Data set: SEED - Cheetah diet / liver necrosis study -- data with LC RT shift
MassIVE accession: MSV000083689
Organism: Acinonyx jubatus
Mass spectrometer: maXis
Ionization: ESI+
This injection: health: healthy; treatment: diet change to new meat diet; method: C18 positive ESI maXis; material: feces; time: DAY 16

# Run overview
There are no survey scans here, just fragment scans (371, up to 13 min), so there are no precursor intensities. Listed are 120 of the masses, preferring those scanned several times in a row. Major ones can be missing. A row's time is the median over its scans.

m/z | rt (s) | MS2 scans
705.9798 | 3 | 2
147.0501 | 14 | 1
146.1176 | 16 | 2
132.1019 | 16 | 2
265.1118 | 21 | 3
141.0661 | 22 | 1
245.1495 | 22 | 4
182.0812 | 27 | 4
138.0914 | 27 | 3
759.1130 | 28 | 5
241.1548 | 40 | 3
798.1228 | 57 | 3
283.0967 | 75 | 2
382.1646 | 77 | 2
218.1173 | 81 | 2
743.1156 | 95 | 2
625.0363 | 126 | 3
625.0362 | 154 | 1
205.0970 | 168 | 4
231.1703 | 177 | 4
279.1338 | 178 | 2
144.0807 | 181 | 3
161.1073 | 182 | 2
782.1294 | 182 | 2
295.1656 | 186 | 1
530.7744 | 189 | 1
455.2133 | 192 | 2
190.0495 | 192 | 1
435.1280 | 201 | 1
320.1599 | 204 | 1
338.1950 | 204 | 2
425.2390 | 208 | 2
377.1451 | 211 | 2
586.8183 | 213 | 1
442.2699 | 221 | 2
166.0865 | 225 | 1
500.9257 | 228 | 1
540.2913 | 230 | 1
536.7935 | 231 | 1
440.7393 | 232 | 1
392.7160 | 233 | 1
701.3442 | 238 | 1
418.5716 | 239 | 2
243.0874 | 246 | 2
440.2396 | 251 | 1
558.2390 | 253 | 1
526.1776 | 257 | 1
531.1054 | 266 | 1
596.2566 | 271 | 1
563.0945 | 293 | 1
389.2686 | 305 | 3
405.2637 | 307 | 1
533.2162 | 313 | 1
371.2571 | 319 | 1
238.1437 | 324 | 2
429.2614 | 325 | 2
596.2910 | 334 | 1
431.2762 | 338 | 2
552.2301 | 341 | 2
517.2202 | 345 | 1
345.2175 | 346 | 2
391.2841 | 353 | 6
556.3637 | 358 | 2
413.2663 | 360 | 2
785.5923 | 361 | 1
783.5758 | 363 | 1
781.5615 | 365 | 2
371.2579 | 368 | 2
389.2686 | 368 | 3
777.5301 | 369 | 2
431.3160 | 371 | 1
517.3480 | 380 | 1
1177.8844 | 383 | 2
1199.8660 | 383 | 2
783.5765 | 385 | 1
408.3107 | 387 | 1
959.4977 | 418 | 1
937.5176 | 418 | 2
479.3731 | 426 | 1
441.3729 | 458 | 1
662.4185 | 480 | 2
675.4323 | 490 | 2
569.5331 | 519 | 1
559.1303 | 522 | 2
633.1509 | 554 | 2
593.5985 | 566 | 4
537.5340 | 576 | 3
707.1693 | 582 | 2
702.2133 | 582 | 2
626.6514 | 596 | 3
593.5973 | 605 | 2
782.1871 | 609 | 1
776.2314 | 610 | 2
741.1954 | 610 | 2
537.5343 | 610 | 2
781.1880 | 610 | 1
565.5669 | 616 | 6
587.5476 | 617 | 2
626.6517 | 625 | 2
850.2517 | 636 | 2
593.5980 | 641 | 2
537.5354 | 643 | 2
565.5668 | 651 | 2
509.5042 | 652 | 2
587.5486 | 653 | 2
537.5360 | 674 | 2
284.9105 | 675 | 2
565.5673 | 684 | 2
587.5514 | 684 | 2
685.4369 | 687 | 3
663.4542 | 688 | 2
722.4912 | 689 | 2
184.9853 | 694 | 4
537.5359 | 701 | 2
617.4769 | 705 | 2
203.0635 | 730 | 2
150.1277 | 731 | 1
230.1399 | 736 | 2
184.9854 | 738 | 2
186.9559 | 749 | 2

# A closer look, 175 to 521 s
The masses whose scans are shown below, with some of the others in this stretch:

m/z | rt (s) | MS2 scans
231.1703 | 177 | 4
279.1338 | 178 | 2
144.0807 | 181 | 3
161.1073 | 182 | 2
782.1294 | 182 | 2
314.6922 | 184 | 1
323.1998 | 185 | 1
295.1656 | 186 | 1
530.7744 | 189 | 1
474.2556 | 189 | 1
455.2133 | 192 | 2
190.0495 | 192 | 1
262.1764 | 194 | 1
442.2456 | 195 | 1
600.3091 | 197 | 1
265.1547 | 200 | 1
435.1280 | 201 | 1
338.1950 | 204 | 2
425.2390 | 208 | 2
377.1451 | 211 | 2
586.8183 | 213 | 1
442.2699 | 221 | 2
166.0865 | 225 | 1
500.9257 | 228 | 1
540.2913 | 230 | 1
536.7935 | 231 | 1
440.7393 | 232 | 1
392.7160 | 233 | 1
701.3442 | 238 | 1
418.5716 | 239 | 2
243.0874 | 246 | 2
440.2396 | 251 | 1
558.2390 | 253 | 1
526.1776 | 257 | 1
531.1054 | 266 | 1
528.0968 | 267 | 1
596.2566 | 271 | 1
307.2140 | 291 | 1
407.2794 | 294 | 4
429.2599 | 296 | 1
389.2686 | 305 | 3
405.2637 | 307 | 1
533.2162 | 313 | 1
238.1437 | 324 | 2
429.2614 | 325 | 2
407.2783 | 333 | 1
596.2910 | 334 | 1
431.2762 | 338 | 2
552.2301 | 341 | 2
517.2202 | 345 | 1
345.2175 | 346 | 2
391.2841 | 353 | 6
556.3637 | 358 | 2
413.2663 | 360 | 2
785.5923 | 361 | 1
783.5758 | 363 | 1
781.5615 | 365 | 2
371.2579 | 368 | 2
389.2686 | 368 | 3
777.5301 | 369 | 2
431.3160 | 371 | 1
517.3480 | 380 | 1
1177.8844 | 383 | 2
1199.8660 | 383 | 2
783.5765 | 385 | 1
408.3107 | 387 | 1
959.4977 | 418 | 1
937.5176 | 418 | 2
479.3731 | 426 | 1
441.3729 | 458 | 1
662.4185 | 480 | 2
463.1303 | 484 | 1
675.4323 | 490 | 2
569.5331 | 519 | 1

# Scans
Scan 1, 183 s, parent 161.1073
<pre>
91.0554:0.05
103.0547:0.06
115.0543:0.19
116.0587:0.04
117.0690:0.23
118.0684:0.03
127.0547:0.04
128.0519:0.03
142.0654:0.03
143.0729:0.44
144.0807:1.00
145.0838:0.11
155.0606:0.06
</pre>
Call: [M+H]+ of C10H12N2, probably Tryptamine, NCCc1c[nH]c2ccccc12. Estimated probability 0.83. Class: Indoles and derivatives.
Assigned peaks:
- 103.0547: C8H7+
- 115.0543: C9H7+
- 117.0690: C9H9+
- 143.0729: C10H9N+•
- 144.0807: C10H10N+
Candidates for C10H12N2 [M+H]+, with the chance of each:
- Tryptamine, NCCc1c[nH]c2ccccc12, p=0.83
- other, p=0.17

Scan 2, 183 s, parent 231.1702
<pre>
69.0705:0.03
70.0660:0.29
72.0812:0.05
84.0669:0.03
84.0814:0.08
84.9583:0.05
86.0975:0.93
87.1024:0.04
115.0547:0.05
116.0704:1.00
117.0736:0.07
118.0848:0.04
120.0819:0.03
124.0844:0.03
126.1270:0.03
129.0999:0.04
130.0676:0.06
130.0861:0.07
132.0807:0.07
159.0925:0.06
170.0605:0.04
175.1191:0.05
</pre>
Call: C11H23N2O3+; most likely C11H22N2O3 as [M+H]+. No structure assigned. This scan alone may not settle the call. Estimated probability 0.76.
Assigned peaks:
- 70.0660: C4H8N+
- 72.0812: C4H10N+
- 84.0814: C5H10N+
- 86.0975: C5H12N+
- 115.0547: C9H7+
- 116.0704: C5H10NO2+
- 130.0861: C6H12NO2+
- 132.0807: C9H10N+

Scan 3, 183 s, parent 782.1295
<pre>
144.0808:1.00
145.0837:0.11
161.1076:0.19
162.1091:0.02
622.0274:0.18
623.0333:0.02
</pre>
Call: By mass alone: 161.1076 C10H13N2+, 144.0808 C10H10N+. No formula scored well. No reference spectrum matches.

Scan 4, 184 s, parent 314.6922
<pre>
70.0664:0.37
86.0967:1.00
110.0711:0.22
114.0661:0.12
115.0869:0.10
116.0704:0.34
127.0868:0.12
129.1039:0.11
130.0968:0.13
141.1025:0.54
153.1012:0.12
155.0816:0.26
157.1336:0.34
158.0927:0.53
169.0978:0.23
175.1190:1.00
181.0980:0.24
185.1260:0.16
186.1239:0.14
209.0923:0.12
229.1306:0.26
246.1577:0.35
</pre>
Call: By mass alone: 114.0661 C4H8N3O+, 110.0711 C5H8N3+, 86.0967 C5H12N+. No formula scored well. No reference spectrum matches.

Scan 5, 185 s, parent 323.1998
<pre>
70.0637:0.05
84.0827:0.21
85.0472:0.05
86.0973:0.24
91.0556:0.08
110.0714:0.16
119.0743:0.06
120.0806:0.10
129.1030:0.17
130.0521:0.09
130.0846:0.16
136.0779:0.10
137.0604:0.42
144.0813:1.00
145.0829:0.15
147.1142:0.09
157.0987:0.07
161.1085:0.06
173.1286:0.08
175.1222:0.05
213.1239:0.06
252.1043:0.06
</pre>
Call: By mass alone: 173.1286 C8H17N2O2+, 144.0813 C10H10N+, 120.0806 C8H10N+, 110.0714 C5H8N3+. No formula scored well. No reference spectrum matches.

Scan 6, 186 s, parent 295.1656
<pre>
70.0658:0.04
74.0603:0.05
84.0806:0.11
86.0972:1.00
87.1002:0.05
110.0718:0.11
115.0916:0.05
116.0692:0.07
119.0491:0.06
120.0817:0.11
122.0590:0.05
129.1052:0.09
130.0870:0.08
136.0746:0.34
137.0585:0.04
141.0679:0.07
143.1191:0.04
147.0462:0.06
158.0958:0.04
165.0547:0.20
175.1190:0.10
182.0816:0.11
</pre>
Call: [M+H]+ of C15H22N2O4; probably H-Leu-Tyr-OH, CC(C)CC(N)C(=O)NC(Cc1ccc(O)cc1)C(=O)O or a near isomer. Estimated probability 0.76. Class: Carboxylic acids and derivatives. This scan alone may not settle the call.
Assigned peaks:
- 70.0658: C4H8N+
- 74.0603: C3H8NO+
- 84.0806: C5H10N+
- 86.0972: C5H12N+
- 119.0491: C8H7O+
- 120.0817: C8H10N+
- 130.0870: C6H12NO2+
- 158.0958: C11H12N+
- 165.0547: C9H9O3+
- 182.0816: C9H12NO3+
Candidates for C15H22N2O4 [M+H]+, with the chance of each:
- H-Leu-Tyr-OH, CC(C)CC(N)C(=O)NC(Cc1ccc(O)cc1)C(=O)O, p=0.44
- Ile-Tyr, CCC(C)C(N)C(=O)NC(Cc1ccc(O)cc1)C(=O)O, p=0.09
- CC(C)CC(N)C(=O)OC(=O)C(N)Cc1ccc(O)cc1, p=0.03
- other, p=0.44

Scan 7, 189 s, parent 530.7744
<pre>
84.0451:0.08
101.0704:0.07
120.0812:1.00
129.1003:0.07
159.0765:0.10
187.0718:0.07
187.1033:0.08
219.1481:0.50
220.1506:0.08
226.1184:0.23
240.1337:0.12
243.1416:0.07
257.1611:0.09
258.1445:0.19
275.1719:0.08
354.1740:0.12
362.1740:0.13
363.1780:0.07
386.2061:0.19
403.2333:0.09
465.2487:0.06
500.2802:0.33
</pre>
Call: By mass alone: 159.0765 C6H11N2O3+, 120.0812 C8H10N+. No formula scored well. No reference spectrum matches.

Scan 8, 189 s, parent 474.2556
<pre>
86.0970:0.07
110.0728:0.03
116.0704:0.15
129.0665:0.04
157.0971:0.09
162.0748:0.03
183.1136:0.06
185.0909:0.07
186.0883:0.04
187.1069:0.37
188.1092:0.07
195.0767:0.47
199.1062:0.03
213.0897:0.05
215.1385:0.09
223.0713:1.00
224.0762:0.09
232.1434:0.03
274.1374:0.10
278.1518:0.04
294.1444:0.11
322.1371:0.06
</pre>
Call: C20H36N5O8+; most likely C20H35N5O8 as [M+H]+. No structure assigned. This scan alone may not settle the call. Estimated probability 0.87.
Assigned peaks:
- 86.0970: C5H12N+
- 116.0704: C5H10NO2+
- 129.0665: C5H9N2O2+
- 157.0971: C7H13N2O2+
- 183.1136: C9H15N2O2+
- 187.1069: C8H15N2O3+
- 195.0767: C9H11N2O3+
- 215.1385: C10H19N2O3+
- 223.0713: C10H11N2O4+
- 294.1444: C14H20N3O4+

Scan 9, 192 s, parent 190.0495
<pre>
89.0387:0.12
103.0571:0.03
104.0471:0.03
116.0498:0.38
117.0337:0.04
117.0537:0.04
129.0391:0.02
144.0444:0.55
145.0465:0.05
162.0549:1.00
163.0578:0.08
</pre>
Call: [M+H]+ of C10H7NO3, probably Kynurenic acid, O=C(O)c1cc(=O)c2ccccc2[nH]1. Estimated probability 0.78. Class: Quinolines and derivatives.
Assigned peaks:
- 89.0387: C7H5+
- 116.0498: C8H6N+
- 144.0444: C9H6NO+
- 162.0549: C9H8NO2+
Candidates for C10H7NO3 [M+H]+, with the chance of each:
- Kynurenic acid, O=C(O)c1cc(=O)c2ccccc2[nH]1, p=0.78
- 8-hydroxy-2-quinolinecarboxylic acid, O=C(O)c1ccc2cccc(O)c2n1, p=0.05
- other, p=0.17

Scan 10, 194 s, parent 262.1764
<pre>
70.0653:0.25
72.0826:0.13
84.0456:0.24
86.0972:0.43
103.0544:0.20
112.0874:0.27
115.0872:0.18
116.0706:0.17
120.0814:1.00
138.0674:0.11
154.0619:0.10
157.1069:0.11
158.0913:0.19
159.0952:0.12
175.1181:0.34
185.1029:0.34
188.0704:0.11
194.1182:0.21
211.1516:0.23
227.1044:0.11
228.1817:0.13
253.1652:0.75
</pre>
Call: By mass alone: 116.0706 C5H10NO2+, 115.0872 C5H11N2O+, 112.0874 C5H10N3+, 70.0653 C4H8N+. No formula scored well. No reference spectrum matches.

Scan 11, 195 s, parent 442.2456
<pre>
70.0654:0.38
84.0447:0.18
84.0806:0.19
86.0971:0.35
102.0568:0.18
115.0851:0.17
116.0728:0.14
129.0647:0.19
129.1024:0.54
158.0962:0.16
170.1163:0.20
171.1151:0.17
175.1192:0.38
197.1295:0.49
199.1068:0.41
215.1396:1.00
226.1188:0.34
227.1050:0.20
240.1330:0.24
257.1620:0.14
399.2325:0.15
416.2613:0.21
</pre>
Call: By mass alone: 158.0962 C11H12N+, 129.1024 C6H13N2O+, 84.0806 C5H10N+, 84.0447 C4H6NO+, 70.0654 C4H8N+. No formula scored well. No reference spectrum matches.

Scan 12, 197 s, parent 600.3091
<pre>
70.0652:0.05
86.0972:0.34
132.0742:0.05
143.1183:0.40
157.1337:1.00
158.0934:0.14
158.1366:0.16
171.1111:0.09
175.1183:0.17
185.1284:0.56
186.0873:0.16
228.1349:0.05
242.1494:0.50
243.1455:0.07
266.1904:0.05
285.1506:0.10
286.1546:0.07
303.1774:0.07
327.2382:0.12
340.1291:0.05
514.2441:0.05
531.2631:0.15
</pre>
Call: By mass alone: 157.1337 C8H17N2O+, 143.1183 C7H15N2O+. No formula scored well. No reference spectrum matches.

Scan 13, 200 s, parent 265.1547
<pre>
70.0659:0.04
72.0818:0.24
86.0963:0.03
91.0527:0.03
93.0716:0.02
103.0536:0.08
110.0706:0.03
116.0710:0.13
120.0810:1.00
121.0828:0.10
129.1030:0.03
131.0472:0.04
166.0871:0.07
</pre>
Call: C14H21N2O3+; most likely C14H20N2O3 as [M+H]+. No structure assigned. Estimated probability 0.98. Class: Carboxylic acids and derivatives.
Assigned peaks:
- 103.0536: C8H7+
- 116.0710: C5H10NO2+
- 120.0810: C8H10N+
- 166.0871: C9H12NO2+
Candidates for C14H20N2O3 [M+H]+, with the chance of each:
- Valylphenylalanine, CC(C)C(N)C(=O)NC(Cc1ccccc1)C(=O)O, p=0.10
- other, p=0.90

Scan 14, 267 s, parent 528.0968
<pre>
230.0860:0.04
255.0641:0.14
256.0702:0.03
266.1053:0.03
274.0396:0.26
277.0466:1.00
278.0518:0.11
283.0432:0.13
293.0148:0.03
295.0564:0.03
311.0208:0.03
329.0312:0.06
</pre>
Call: Formula candidates: C23H24ClN3NaO6S+ 0.09. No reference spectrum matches.

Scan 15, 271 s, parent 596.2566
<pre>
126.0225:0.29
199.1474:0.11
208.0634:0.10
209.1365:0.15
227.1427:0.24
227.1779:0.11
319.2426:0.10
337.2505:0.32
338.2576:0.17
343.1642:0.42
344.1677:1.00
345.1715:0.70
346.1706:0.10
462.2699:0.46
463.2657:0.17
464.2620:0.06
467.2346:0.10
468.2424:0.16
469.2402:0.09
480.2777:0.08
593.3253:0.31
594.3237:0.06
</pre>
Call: Tentatively 3-Sulfocholyltaurine, CC(CCC(=O)NCCS(=O)(=O)O)C1CCC2C3C(O)CC4CC(OS(=O)(=O)O)CCC4(C)C3CC(O)C12C or a related isomer (C26H45NO10S2, [M+H]+). Estimated probability 0.52. Class: Steroids and steroid derivatives.
Assigned peaks:
- 126.0225: C2H8NO3S+
- 199.1474: C15H19+
- 208.0634: C7H14NO4S+
- 209.1365: C13H21S+
- 227.1427: C16H19O+
- 319.2426: C24H31+
- 343.1642: C17H29NO2S2+•
- 468.2424: C24H38NO6S+
Candidates for C26H45NO10S2 [M+H]+, with the chance of each:
- 3-Sulfocholyltaurine, CC(CCC(=O)NCCS(=O)(=O)O)C1CCC2C3C(O)CC4CC(OS(=O)(=O)O)CCC4(C)C3CC(O)C12C, p=0.42
- CC(CCC(=O)NCCS(=O)(=O)O)C1CCC2C3C(OS(=O)(=O)O)CC4CC(O)CCC4(C)C3CC(O)C12C, p=0.06
- other, p=0.52

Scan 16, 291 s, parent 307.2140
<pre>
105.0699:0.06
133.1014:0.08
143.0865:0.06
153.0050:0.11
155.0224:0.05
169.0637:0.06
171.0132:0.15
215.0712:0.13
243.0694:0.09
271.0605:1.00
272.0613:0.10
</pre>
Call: By mass alone: 133.1014 C10H13+, 105.0699 C8H9+. No formula scored well. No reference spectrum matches.

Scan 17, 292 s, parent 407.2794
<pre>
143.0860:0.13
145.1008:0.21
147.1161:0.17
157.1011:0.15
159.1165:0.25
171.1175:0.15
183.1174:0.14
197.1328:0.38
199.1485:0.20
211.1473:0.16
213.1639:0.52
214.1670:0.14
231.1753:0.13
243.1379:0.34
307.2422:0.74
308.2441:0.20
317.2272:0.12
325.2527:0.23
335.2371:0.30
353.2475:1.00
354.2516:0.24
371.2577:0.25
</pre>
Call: Putatively 3-alpha-7-beta-12-keto (C24H38O5, [M+H]+): CC(CCC(=O)O)C1CCC2C3C(O)CC4CC(O)CCC4(C)C3CC(=O)C12C. Class: Lipids and lipid-like molecules > Steroids and steroid derivatives.
Assigned peaks:
- 143.0860: C11H11+
- 145.1008: C11H13+
- 147.1161: C11H15+
- 157.1011: C12H13+
- 159.1165: C12H15+
- 171.1175: C13H15+
- 183.1174: C14H15+
- 197.1328: C15H17+
- 199.1485: C15H19+
- 211.1473: C16H19+
- 213.1639: C16H21+
- 231.1753: C16H23O+
- 307.2422: C23H31+
- 317.2272: C24H29+
- 325.2527: C23H33O+
- 335.2371: C24H31O+
- 353.2475: C24H33O2+
- 371.2577: C24H35O3+

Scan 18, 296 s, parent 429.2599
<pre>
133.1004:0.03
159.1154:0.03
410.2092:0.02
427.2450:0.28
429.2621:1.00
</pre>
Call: Appears at about the same time as scan 17, and together they fit one molecule, C24H38O5, as [M+H]+ there and [M+Na]+ here. The ion is then C24H38NaO5+.

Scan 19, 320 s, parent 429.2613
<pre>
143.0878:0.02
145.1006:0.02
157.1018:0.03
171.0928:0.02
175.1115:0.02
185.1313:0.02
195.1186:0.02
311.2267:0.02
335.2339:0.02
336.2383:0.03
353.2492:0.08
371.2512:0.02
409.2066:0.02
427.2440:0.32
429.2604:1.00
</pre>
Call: The ion is C24H38NaO5+.

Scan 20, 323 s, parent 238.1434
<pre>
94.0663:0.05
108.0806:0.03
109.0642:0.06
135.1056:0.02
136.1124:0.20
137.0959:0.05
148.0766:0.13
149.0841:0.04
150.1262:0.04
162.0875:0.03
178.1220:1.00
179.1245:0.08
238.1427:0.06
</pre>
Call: C13H20NO3+; most likely C13H19NO3 as [M+H]+. No structure assigned. Estimated probability 0.88.
Assigned peaks:
- 109.0642: C7H9O+
- 136.1124: C9H14N+
- 137.0959: C9H13O+
- 148.0766: C9H10NO+
- 178.1220: C11H16NO+
- 238.1427: precursor

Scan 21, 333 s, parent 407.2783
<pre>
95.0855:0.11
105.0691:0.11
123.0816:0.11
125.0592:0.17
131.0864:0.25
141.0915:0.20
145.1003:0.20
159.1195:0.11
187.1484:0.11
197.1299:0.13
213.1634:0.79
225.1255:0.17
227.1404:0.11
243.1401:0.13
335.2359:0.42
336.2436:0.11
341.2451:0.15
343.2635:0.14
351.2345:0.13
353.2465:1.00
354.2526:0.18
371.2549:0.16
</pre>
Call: C24H39O5+; most likely C24H38O5 as [M+H]+. No structure assigned.

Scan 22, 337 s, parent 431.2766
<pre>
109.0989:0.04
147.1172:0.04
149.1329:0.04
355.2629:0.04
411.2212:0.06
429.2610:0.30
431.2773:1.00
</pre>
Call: The ion is C24H40NaO5+.

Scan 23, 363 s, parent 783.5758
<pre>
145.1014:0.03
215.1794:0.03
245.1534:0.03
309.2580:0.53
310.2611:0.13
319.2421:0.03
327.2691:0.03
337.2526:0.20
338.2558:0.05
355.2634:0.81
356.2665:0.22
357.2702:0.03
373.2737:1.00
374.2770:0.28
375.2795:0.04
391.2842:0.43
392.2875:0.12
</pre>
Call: Tentatively CC(CCC(=O)O)C1CCC2C3C(O)CC4CC(OC(=O)CCC(C)C5CCC6C7C(O)CC8CC(O)CCC8(C)C7CC(O)C56C)CCC4(C)C3CCC12C or a related isomer (C48H78O8, [M+H]+). This scan alone may not settle the call. Estimated probability 0.51.
Assigned peaks:
- 309.2580: C23H33+
- 337.2526: C24H33O+
- 355.2634: C24H35O2+
- 373.2737: C24H37O3+
- 391.2842: C24H39O4+
Candidates for C48H78O8 [M+H]+, with the chance of each:
- CC(CCC(=O)O)C1CCC2C3C(O)CC4CC(OC(=O)CCC(C)C5CCC6C7C(O)CC8CC(O)CCC8(C)C7CC(O)C56C)CCC4(C)C3CCC12C, p=0.27
- CC(CCC(=O)OC1CCC2(C)C(C1)CC(O)C1C2CC(O)C2(C)C(C(C)CCC(=O)O)CCC12)C1CCC2C3CCC4CC(O)CCC4(C)C3CC(O)C12C, p=0.07
- CC(CCC(=O)OC1CCC2(C)C(C1)CC(O)C1C2CC(O)C2(C)C(C(C)CCC(=O)O)CCC12)C1CCC2C3C(O)CC4CC(O)CCC4(C)C3CCC12C, p=0.05
- other, p=0.61

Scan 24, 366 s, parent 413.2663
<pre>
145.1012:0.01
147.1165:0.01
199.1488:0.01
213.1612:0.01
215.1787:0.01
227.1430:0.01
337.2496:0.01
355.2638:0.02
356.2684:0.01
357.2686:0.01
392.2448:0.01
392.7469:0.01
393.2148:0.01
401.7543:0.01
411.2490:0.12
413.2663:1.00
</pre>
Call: The ion is C24H38NaO4+.

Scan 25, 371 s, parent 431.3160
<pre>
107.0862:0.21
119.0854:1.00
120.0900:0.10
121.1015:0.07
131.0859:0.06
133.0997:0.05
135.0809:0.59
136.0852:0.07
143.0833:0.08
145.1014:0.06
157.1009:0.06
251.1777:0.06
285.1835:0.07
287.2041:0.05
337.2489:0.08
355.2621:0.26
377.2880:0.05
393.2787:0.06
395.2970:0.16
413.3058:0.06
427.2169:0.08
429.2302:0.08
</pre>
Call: C27H43O4+; most likely C27H42O4 as [M+H]+. No structure assigned. Estimated probability 0.79.
Assigned peaks:
- 107.0862: C8H11+
- 119.0854: C9H11+
- 121.1015: C9H13+
- 131.0859: C10H11+
- 135.0809: C9H11O+
- 145.1014: C11H13+
- 157.1009: C12H13+
- 413.3058: C27H41O3+

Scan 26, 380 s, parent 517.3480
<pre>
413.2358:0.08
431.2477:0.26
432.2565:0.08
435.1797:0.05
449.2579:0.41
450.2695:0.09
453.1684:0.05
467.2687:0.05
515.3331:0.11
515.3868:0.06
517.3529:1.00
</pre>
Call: Tentative composition C29H50NaO6+.

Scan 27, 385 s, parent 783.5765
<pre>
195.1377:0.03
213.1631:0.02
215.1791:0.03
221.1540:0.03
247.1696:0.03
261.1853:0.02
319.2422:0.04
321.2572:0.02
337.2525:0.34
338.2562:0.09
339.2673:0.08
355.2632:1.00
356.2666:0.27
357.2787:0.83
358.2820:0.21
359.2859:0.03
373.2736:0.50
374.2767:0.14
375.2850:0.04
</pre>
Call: Tentatively CC(CCC(=O)O)C1CCC2C3C(O)CC4CC(OC(=O)CCC(C)C5CCC6C7C(O)CC8CC(O)CCC8(C)C7CC(O)C56C)CCC4(C)C3CCC12C or a related isomer (C48H78O8, [M+H]+). Estimated probability 0.52.
Assigned peaks:
- 337.2525: C24H33O+
- 339.2673: C24H35O+
- 355.2632: C24H35O2+
- 357.2787: C24H37O2+
- 373.2736: C24H37O3+
Candidates for C48H78O8 [M+H]+, with the chance of each:
- CC(CCC(=O)O)C1CCC2C3C(O)CC4CC(OC(=O)CCC(C)C5CCC6C7C(O)CC8CC(O)CCC8(C)C7CC(O)C56C)CCC4(C)C3CCC12C, p=0.38
- CC(CCC(=O)OC1CCC2(C)C(C1)CC(O)C1C2CC(O)C2(C)C(C(C)CCC(=O)O)CCC12)C1CCC2C3CCC4CC(O)CCC4(C)C3CC(O)C12C, p=0.10
- CC(CCC(=O)OC1CCC2(C)C(C1)CC(O)C1C2CC(O)C2(C)C(C(C)CCC(=O)O)CCC12)C1CCC2C3C(O)CC4CC(O)CCC4(C)C3CCC12C, p=0.07
- other, p=0.45

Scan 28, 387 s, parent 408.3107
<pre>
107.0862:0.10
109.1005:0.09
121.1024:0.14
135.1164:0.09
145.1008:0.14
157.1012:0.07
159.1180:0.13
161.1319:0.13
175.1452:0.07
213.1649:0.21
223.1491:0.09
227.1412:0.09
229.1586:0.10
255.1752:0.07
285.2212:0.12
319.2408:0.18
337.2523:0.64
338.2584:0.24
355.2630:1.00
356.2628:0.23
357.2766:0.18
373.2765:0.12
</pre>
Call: Tentatively 7alpha-hydroxy-3-oxo-5beta-cholan-24-oate, CC(CCC(=O)O)C1CCC2C3C(O)CC4CC(=O)CCC4(C)C3CCC12C or a related isomer (C24H38O4, [M+NH4]+). Estimated probability 0.67. Class: Steroids and steroid derivatives.
Assigned peaks:
- 107.0862: C8H11+
- 109.1005: C8H13+
- 135.1164: C10H15+
- 145.1008: C11H13+
- 157.1012: C12H13+
- 161.1319: C12H17+
- 213.1649: C16H21+
- 223.1491: C17H19+
- 337.2523: C24H33O+
- 355.2630: C24H35O2+
Candidates for C24H38O4 [M+NH4]+, with the chance of each:
- 7alpha-hydroxy-3-oxo-5beta-cholan-24-oate, CC(CCC(=O)O)C1CCC2C3C(O)CC4CC(=O)CCC4(C)C3CCC12C, p=0.41
- 12alpha-hydroxy-3-oxo-5beta-cholan-24-oate, CC(CCC(=O)O)C1CCC2C3CCC4CC(=O)CCC4(C)C3CC(O)C12C, p=0.24
- 3beta-Hydroxy-11-oxo-5beta-cholan-24-oic Acid, CC(CCC(=O)O)C1CCC2C3CCC4CC(O)CCC4(C)C3C(=O)CC12C, p=0.06
- CC(CCC(=O)O)C1CCC2C3CC(=O)C4CC(O)CCC4(C)C3CCC12C, p=0.05
- other, p=0.24

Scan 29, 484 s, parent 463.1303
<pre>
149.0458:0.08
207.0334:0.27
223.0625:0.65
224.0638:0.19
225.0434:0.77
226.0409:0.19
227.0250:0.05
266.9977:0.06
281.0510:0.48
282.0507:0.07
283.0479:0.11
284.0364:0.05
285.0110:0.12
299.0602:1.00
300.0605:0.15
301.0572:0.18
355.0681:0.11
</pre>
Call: By mass alone: 149.0458 C6H5N4O+. No formula scored well. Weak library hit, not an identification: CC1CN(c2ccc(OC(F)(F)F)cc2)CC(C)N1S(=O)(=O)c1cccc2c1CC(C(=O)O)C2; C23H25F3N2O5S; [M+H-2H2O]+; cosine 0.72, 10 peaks.

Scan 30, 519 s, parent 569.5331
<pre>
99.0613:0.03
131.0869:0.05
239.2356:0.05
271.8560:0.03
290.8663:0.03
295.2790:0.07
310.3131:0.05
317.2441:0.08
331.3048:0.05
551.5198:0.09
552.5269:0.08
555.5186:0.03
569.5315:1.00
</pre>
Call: Likely inorganic or metal-containing ion. This scan alone may not settle the call. Estimated probability 0.78.

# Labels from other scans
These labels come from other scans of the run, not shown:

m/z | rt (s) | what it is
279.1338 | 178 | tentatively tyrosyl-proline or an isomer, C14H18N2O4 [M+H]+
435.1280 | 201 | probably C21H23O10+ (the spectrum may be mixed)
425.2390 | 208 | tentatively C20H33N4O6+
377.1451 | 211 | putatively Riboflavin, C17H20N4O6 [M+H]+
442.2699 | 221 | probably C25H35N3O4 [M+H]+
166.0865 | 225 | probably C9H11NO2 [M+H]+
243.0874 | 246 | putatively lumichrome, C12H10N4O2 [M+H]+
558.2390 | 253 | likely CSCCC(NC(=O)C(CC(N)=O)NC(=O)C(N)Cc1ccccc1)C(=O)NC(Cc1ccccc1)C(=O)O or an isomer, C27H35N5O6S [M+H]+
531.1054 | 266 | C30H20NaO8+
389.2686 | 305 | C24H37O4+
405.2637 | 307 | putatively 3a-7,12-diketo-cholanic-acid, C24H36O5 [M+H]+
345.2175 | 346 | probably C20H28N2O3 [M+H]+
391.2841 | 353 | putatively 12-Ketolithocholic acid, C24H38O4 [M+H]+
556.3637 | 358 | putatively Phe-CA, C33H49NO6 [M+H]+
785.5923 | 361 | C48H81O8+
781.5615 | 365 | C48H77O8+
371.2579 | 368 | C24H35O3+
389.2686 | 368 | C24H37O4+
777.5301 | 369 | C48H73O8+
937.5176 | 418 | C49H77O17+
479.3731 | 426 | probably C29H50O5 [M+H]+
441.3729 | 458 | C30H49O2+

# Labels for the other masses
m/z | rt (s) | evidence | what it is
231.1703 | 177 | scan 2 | probably C11H22N2O3 [M+H]+
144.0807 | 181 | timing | probably [M+H-NH3]+ of the molecule that gives 161.1073 (likely Tryptamine)
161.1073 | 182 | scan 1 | likely Tryptamine, C10H12N2 [M+H]+
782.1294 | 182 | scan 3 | unassigned
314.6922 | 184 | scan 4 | unassigned
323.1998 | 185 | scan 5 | unassigned
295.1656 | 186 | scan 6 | likely H-Leu-Tyr-OH or an isomer, C15H22N2O4 [M+H]+
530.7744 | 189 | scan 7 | unassigned
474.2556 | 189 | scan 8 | probably C20H35N5O8 [M+H]+
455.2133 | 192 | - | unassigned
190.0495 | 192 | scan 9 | likely Kynurenic acid, C10H7NO3 [M+H]+
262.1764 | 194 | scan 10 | unassigned
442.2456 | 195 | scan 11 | unassigned
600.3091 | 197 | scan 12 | unassigned
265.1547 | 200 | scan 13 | probably C14H20N2O3 [M+H]+
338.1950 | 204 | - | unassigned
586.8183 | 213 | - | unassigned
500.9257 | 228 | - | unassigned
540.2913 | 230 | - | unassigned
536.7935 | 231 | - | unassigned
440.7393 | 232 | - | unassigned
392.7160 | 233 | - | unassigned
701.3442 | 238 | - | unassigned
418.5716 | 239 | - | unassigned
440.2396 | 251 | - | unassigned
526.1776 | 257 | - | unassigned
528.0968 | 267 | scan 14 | unassigned
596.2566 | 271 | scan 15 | tentatively 3-Sulfocholyltaurine or an isomer, C26H45NO10S2 [M+H]+
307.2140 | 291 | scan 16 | unassigned
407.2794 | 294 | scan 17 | putatively 3-alpha-7-beta-12-keto, C24H38O5 [M+H]+
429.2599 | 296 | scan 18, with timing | probably [M+Na]+ of the molecule that gives 407.2794 (putatively 3-alpha-7-beta-12-keto)
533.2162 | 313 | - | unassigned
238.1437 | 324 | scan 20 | probably C13H19NO3 [M+H]+
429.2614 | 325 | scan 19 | probably C24H38NaO5+
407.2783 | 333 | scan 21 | probably C24H38O5 [M+H]+
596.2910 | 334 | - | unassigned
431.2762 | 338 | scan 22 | probably C24H40NaO5+
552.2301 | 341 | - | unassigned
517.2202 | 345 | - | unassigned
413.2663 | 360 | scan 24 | probably C24H38NaO4+
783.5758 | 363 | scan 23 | tentatively CC(CCC(=O)O)C1CCC2C3C(O)CC4CC(OC(=O)CCC(C)C5CCC6C7C(O)CC8CC(O)CCC8(C)C7CC(O)C56C)CCC4(C)C3CCC12C or an isomer, C48H78O8 [M+H]+
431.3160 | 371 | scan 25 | probably C27H42O4 [M+H]+
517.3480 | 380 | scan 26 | tentatively C29H50NaO6+
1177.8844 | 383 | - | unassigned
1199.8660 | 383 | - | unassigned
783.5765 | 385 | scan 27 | tentatively CC(CCC(=O)O)C1CCC2C3C(O)CC4CC(OC(=O)CCC(C)C5CCC6C7C(O)CC8CC(O)CCC8(C)C7CC(O)C56C)CCC4(C)C3CCC12C or an isomer, C48H78O8 [M+H]+
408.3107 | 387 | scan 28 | tentatively 7alpha-hydroxy-3-oxo-5beta-cholan-24-oate or an isomer, C24H38O4 [M+NH4]+
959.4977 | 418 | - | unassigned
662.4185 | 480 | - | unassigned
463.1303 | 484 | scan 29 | unassigned
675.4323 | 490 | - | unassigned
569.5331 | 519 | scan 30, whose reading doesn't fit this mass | unassigned

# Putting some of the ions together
- At 182 s, 2 masses probably come from one molecule, likely Tryptamine (C10H12N2): 161.1073 [M+H]+ and 144.0807 [M+H-NH3]+.
- At 294 s, 2 masses probably come from one molecule, putatively 3-alpha-7-beta-12-keto (C24H38O5): 407.2794 [M+H]+ and 429.2599 [M+Na]+.